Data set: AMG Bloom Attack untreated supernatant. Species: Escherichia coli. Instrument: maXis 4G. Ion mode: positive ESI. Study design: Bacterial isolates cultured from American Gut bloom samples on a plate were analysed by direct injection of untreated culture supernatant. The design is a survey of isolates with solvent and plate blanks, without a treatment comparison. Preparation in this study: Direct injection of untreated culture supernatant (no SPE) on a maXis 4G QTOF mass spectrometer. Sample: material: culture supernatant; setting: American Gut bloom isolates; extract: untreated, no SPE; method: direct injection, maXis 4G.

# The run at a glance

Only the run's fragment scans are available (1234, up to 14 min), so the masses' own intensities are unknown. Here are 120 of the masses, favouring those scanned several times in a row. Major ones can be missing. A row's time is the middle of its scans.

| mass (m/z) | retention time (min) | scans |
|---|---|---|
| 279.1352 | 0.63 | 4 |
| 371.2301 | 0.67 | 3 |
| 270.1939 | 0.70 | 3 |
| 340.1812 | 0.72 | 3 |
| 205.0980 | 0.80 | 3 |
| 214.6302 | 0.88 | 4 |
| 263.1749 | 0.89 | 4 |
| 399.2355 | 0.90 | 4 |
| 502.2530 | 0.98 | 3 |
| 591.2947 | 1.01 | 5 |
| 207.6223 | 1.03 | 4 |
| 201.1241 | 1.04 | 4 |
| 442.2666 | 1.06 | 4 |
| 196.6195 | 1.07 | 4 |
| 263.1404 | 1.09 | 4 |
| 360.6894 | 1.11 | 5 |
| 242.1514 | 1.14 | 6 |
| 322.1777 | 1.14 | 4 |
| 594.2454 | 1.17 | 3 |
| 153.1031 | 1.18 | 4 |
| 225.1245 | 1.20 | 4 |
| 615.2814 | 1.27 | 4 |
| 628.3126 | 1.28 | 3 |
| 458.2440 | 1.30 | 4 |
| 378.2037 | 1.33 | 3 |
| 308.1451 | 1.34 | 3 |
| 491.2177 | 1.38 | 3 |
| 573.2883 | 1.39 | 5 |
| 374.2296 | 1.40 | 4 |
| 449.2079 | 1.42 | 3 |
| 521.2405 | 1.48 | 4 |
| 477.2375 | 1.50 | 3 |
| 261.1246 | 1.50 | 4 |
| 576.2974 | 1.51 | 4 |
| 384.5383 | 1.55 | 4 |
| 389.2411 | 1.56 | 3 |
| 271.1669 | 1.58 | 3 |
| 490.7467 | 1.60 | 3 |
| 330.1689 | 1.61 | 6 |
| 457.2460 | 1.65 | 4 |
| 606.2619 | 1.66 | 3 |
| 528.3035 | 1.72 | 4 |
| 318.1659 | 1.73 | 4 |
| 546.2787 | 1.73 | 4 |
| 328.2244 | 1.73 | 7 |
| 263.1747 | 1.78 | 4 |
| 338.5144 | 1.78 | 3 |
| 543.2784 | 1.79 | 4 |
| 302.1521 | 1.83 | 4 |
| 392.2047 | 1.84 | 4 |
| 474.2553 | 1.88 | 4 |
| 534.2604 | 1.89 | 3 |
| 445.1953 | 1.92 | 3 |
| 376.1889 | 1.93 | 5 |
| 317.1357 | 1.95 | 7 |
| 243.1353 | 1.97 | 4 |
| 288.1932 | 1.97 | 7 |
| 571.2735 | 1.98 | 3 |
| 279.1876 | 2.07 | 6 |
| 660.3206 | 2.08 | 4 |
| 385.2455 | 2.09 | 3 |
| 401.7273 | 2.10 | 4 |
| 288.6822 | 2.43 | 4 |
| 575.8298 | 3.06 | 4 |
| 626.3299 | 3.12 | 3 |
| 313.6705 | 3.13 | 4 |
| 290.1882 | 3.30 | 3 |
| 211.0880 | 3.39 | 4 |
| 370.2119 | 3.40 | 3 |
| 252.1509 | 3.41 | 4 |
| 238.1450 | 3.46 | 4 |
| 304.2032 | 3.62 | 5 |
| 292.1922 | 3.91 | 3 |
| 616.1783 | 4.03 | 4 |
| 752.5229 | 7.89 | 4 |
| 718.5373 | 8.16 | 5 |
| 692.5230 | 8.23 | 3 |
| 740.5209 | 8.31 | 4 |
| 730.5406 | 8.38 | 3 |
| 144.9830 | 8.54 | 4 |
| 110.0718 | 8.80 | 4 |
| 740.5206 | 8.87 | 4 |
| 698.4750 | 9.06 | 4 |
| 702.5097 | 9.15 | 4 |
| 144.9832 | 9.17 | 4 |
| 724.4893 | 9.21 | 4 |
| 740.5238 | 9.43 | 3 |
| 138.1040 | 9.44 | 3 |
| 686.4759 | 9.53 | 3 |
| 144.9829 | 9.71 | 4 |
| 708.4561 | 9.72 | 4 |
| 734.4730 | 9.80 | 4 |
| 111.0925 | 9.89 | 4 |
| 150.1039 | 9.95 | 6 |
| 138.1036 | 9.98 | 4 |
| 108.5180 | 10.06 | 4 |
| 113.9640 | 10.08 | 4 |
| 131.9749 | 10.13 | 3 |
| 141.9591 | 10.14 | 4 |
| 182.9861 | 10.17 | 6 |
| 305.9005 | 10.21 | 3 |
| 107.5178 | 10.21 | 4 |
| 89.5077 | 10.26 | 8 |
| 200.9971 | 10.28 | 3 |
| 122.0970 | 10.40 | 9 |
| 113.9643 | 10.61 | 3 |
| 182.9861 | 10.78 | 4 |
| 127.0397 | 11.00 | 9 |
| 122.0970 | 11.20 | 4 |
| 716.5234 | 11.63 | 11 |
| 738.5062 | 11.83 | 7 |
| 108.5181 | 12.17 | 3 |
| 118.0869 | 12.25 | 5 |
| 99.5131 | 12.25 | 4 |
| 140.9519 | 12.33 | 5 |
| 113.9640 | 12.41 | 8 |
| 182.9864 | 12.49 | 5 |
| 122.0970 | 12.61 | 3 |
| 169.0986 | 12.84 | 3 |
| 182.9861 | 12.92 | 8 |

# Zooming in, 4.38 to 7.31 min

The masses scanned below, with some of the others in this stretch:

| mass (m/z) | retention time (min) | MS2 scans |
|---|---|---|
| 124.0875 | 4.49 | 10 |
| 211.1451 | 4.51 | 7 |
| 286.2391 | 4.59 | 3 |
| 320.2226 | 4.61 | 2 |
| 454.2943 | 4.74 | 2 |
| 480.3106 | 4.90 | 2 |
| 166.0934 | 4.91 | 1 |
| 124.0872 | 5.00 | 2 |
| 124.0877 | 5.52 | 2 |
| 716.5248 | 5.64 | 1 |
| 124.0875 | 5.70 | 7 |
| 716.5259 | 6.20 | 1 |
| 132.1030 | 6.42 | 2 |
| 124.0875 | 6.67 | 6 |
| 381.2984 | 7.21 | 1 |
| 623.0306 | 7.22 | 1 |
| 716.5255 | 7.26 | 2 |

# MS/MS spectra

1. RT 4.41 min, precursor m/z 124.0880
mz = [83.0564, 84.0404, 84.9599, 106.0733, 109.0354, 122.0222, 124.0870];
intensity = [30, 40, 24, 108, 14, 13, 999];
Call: Composition C6H10N3+; not identified further. This scan alone may not settle the call.

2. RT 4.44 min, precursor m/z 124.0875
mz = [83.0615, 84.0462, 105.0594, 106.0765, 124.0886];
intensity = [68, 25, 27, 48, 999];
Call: Composition C6H10N3+; not identified further.

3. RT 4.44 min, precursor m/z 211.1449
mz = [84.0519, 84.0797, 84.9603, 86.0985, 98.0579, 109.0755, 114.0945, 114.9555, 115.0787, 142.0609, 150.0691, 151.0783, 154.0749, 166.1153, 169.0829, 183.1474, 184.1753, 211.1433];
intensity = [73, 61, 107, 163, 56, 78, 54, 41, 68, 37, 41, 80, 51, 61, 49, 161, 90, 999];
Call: C11H19N2O2+; most likely C11H18N2O2 as [M+H]+. No structure assigned.

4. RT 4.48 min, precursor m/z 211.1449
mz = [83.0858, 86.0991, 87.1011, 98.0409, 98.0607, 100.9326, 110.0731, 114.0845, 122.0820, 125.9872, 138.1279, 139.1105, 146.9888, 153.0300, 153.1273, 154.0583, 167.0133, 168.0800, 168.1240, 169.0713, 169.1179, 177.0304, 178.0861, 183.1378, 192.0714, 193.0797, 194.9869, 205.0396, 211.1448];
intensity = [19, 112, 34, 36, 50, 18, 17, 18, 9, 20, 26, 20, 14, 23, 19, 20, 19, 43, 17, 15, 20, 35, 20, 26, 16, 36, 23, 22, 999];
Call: C11H19N2O2+; most likely C11H18N2O2 as [M+H]+. No structure assigned.

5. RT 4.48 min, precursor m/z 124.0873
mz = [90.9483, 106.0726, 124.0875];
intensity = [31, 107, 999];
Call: Composition C6H10N3+; not identified further. This scan alone may not settle the call.

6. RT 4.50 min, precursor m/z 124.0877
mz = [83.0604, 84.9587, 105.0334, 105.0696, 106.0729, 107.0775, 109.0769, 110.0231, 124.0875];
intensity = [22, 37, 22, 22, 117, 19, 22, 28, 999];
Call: Ion formula probably C6H10N3+. This scan alone may not settle the call.

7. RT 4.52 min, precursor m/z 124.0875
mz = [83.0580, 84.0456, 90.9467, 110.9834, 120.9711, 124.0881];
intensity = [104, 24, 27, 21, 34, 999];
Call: Ion formula probably C6H10N3+.

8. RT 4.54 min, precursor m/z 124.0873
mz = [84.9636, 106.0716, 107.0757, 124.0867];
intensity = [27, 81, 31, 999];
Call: C6H10N3+; most likely C6H9N3 as [M+H]+. No structure assigned.

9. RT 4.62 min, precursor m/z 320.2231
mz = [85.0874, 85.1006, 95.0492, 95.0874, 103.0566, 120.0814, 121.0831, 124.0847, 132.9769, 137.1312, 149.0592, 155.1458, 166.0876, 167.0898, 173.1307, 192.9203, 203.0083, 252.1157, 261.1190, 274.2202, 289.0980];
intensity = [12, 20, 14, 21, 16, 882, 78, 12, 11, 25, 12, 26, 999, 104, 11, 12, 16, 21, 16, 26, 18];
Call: Neutral formula C19H29NO3 ([M+H]+); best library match Phe-C10:0, SMILES O=C(CCCCCCCCC)NC(Cc1ccccc1)C(=O)O. Regioisomers cannot be ruled out by MS2.
Peak formulas, by exact mass:
  166.0876 = C9H12NO2+ (piece *NC(Cc1ccccc1)C(=O)O)
  149.0592 = C9H9O2+ (piece *C(Cc1ccccc1)C(=O)O)
  120.0814 = C8H10N+ phenylalanine immonium
  85.1006 = C6H13+

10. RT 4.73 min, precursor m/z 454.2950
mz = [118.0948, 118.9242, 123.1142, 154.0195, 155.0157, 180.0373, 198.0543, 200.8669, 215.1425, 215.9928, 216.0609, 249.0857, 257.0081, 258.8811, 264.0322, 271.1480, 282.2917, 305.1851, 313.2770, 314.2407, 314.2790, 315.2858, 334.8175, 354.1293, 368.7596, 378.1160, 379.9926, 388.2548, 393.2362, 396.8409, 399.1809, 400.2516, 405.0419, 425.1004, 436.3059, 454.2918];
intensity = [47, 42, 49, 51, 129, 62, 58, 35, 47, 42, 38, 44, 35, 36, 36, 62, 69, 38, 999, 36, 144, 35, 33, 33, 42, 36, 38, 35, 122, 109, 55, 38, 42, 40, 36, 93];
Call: Fragments are those of a lysophosphatidylethanolamine. Mass fits LPE 16:0, C21H44NO7P, as [M+H]+.
Peak formulas, by exact mass:
  454.2918 = C21H45NO7P+ (precursor)
  215.1425 = C15H19O+

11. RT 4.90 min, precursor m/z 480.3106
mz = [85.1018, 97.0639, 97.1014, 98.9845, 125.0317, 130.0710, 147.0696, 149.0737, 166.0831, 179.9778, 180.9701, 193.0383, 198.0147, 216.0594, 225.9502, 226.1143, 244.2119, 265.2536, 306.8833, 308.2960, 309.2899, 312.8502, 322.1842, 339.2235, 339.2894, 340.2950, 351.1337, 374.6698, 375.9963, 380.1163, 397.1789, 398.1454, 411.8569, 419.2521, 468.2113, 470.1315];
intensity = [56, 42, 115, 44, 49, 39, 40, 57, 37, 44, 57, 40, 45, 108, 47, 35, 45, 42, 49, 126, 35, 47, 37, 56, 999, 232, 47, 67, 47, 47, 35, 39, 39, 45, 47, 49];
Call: lysophosphatidylethanolamine; LPE 18:1; C23H46NO7P; [M+H]+. Double-bond position and branching are not determined.
Peak formulas, by exact mass:
  339.2894 = C21H39O3+
  308.2960 = C20H38NO+
  265.2536 = C18H33O+
  98.9845 = H4O4P+
  97.1014 = C7H13+
  85.1018 = C6H13+

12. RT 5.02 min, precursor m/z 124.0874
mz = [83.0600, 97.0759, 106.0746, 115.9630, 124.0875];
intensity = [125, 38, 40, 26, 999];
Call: Composition C6H10N3+; not identified further.
Peak formulas, by exact mass:
  124.0875 = C6H10N3+ (precursor)
  97.0759 = C5H9N2+ (HCN lost)
  83.0600 = C4H7N2+ (C2H3N lost)

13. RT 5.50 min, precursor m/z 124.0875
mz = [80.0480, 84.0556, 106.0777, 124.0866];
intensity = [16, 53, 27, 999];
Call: C6H10N3+; most likely C6H9N3 as [M+H]+. No structure assigned.
Ranked candidates for C6H9N3 [M+H]+:
  1-prop-1-en-2-ylpyrazol-3-amine, C=C(C)n1ccc(N)n1: 12%
  something else: 88%
Peak formulas, by exact mass:
  124.0866 = C6H10N3+ (precursor)
  84.0556 = C3H6N3+ (C3H4 lost)

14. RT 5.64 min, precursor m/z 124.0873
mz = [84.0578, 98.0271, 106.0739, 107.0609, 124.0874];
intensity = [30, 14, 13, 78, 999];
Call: C6H10N3+; most likely C6H9N3 as [M+H]+. No structure assigned.
Ranked candidates for C6H9N3 [M+H]+:
  benzene-1,3,5-triamine, Nc1cc(N)cc(N)c1: 35%
  benzene-1,2,4-triamine, Nc1ccc(N)c(N)c1: 14%
  something else: 51%
Peak formulas, by exact mass:
  124.0874 = C6H10N3+ (precursor)
  107.0609 = C6H7N2+ (NH3 lost)

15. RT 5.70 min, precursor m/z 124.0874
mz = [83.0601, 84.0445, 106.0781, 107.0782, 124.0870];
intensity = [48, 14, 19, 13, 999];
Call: Composition C6H10N3+; not identified further.
Peak formulas, by exact mass:
  124.0870 = C6H10N3+ (precursor)
  83.0601 = C4H7N2+ (C2H3N lost)

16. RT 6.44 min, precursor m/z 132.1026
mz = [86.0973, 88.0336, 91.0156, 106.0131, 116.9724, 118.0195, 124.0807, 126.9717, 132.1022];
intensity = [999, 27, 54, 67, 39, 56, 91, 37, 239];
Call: C6H14NO2+; most likely C6H13NO2 as [M+H]+. No structure assigned.
Ranked candidates for C6H13NO2 [M+H]+:
  Isoleucine, CCC(C)C(N)C(=O)O: 20%
  Leucine, CC(C)CC(N)C(=O)O: 5%
  something else: 75%
Peak formulas, by exact mass:
  132.1022 = C6H14NO2+ (precursor)
  86.0973 = C5H12N+ (CH2O2 lost)

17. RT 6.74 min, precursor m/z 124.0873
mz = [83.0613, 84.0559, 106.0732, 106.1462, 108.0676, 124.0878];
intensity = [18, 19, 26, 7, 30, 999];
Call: Composition C6H10N3+; not identified further.
Peak formulas, by exact mass:
  124.0878 = C6H10N3+ (precursor)
  108.0676 = C6H8N2+•
  84.0559 = C3H6N3+ (C3H4 lost)
  83.0613 = C4H7N2+ (C2H3N lost)

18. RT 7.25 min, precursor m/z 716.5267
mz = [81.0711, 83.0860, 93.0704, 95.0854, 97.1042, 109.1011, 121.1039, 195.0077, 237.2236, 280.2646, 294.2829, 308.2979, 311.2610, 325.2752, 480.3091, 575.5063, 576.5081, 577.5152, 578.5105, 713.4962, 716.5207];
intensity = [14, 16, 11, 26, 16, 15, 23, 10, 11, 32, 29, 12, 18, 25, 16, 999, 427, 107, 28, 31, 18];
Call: Fragments are those of a phosphatidylethanolamine. Mass fits PE 34:2, C39H74NO8P, as [M+H]+.
Peak formulas, by exact mass:
  716.5207 = C39H75NO8P+ (precursor)
  575.5063 = C37H67O4+

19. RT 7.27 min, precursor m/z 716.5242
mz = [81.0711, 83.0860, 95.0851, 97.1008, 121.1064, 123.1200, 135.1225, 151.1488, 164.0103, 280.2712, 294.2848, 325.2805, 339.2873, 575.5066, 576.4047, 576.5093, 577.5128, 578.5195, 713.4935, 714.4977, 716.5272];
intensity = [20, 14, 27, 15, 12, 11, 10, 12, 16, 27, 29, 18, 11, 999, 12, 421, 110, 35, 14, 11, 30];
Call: Level 3: PE 34:2 | C39H74NO8P | [M+H]+. Only the total of carbons and double bonds is known.
Peak formulas, by exact mass:
  716.5272 = C39H75NO8P+ (precursor)
  575.5066 = C37H67O4+

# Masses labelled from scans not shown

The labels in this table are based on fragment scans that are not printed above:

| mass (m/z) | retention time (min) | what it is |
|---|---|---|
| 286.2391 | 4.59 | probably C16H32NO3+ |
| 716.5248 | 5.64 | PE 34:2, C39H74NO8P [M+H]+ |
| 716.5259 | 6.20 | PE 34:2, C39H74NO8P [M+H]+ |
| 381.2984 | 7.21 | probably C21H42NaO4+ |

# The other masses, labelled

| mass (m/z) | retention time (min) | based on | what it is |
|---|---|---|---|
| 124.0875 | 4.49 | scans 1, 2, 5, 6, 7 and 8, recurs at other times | probably C6H9N3 [M+H]+ (perhaps background, or a peak's tail) |
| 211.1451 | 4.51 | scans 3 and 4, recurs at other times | probably C11H18N2O2 [M+H]+ (perhaps background, or a peak's tail) |
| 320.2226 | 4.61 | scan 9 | putatively Phe-C10:0, C19H29NO3 [M+H]+ |
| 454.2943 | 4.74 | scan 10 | LPE 16:0, C21H44NO7P [M+H]+ |
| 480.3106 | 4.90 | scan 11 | LPE 18:1, C23H46NO7P [M+H]+ |
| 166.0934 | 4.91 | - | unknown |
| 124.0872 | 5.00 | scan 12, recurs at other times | C6H10N3+ (perhaps background, or a peak's tail) |
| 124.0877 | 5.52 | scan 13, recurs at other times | probably C6H9N3 [M+H]+ (perhaps background, or a peak's tail) |
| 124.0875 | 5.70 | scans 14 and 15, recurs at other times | probably C6H9N3 [M+H]+ (perhaps background, or a peak's tail) |
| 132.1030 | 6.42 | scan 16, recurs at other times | probably C6H13NO2 [M+H]+ (perhaps background, or a peak's tail) |
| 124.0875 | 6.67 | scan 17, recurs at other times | C6H10N3+ (perhaps background, or a peak's tail) |
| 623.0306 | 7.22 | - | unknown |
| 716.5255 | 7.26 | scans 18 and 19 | PE 34:2, C39H74NO8P [M+H]+ |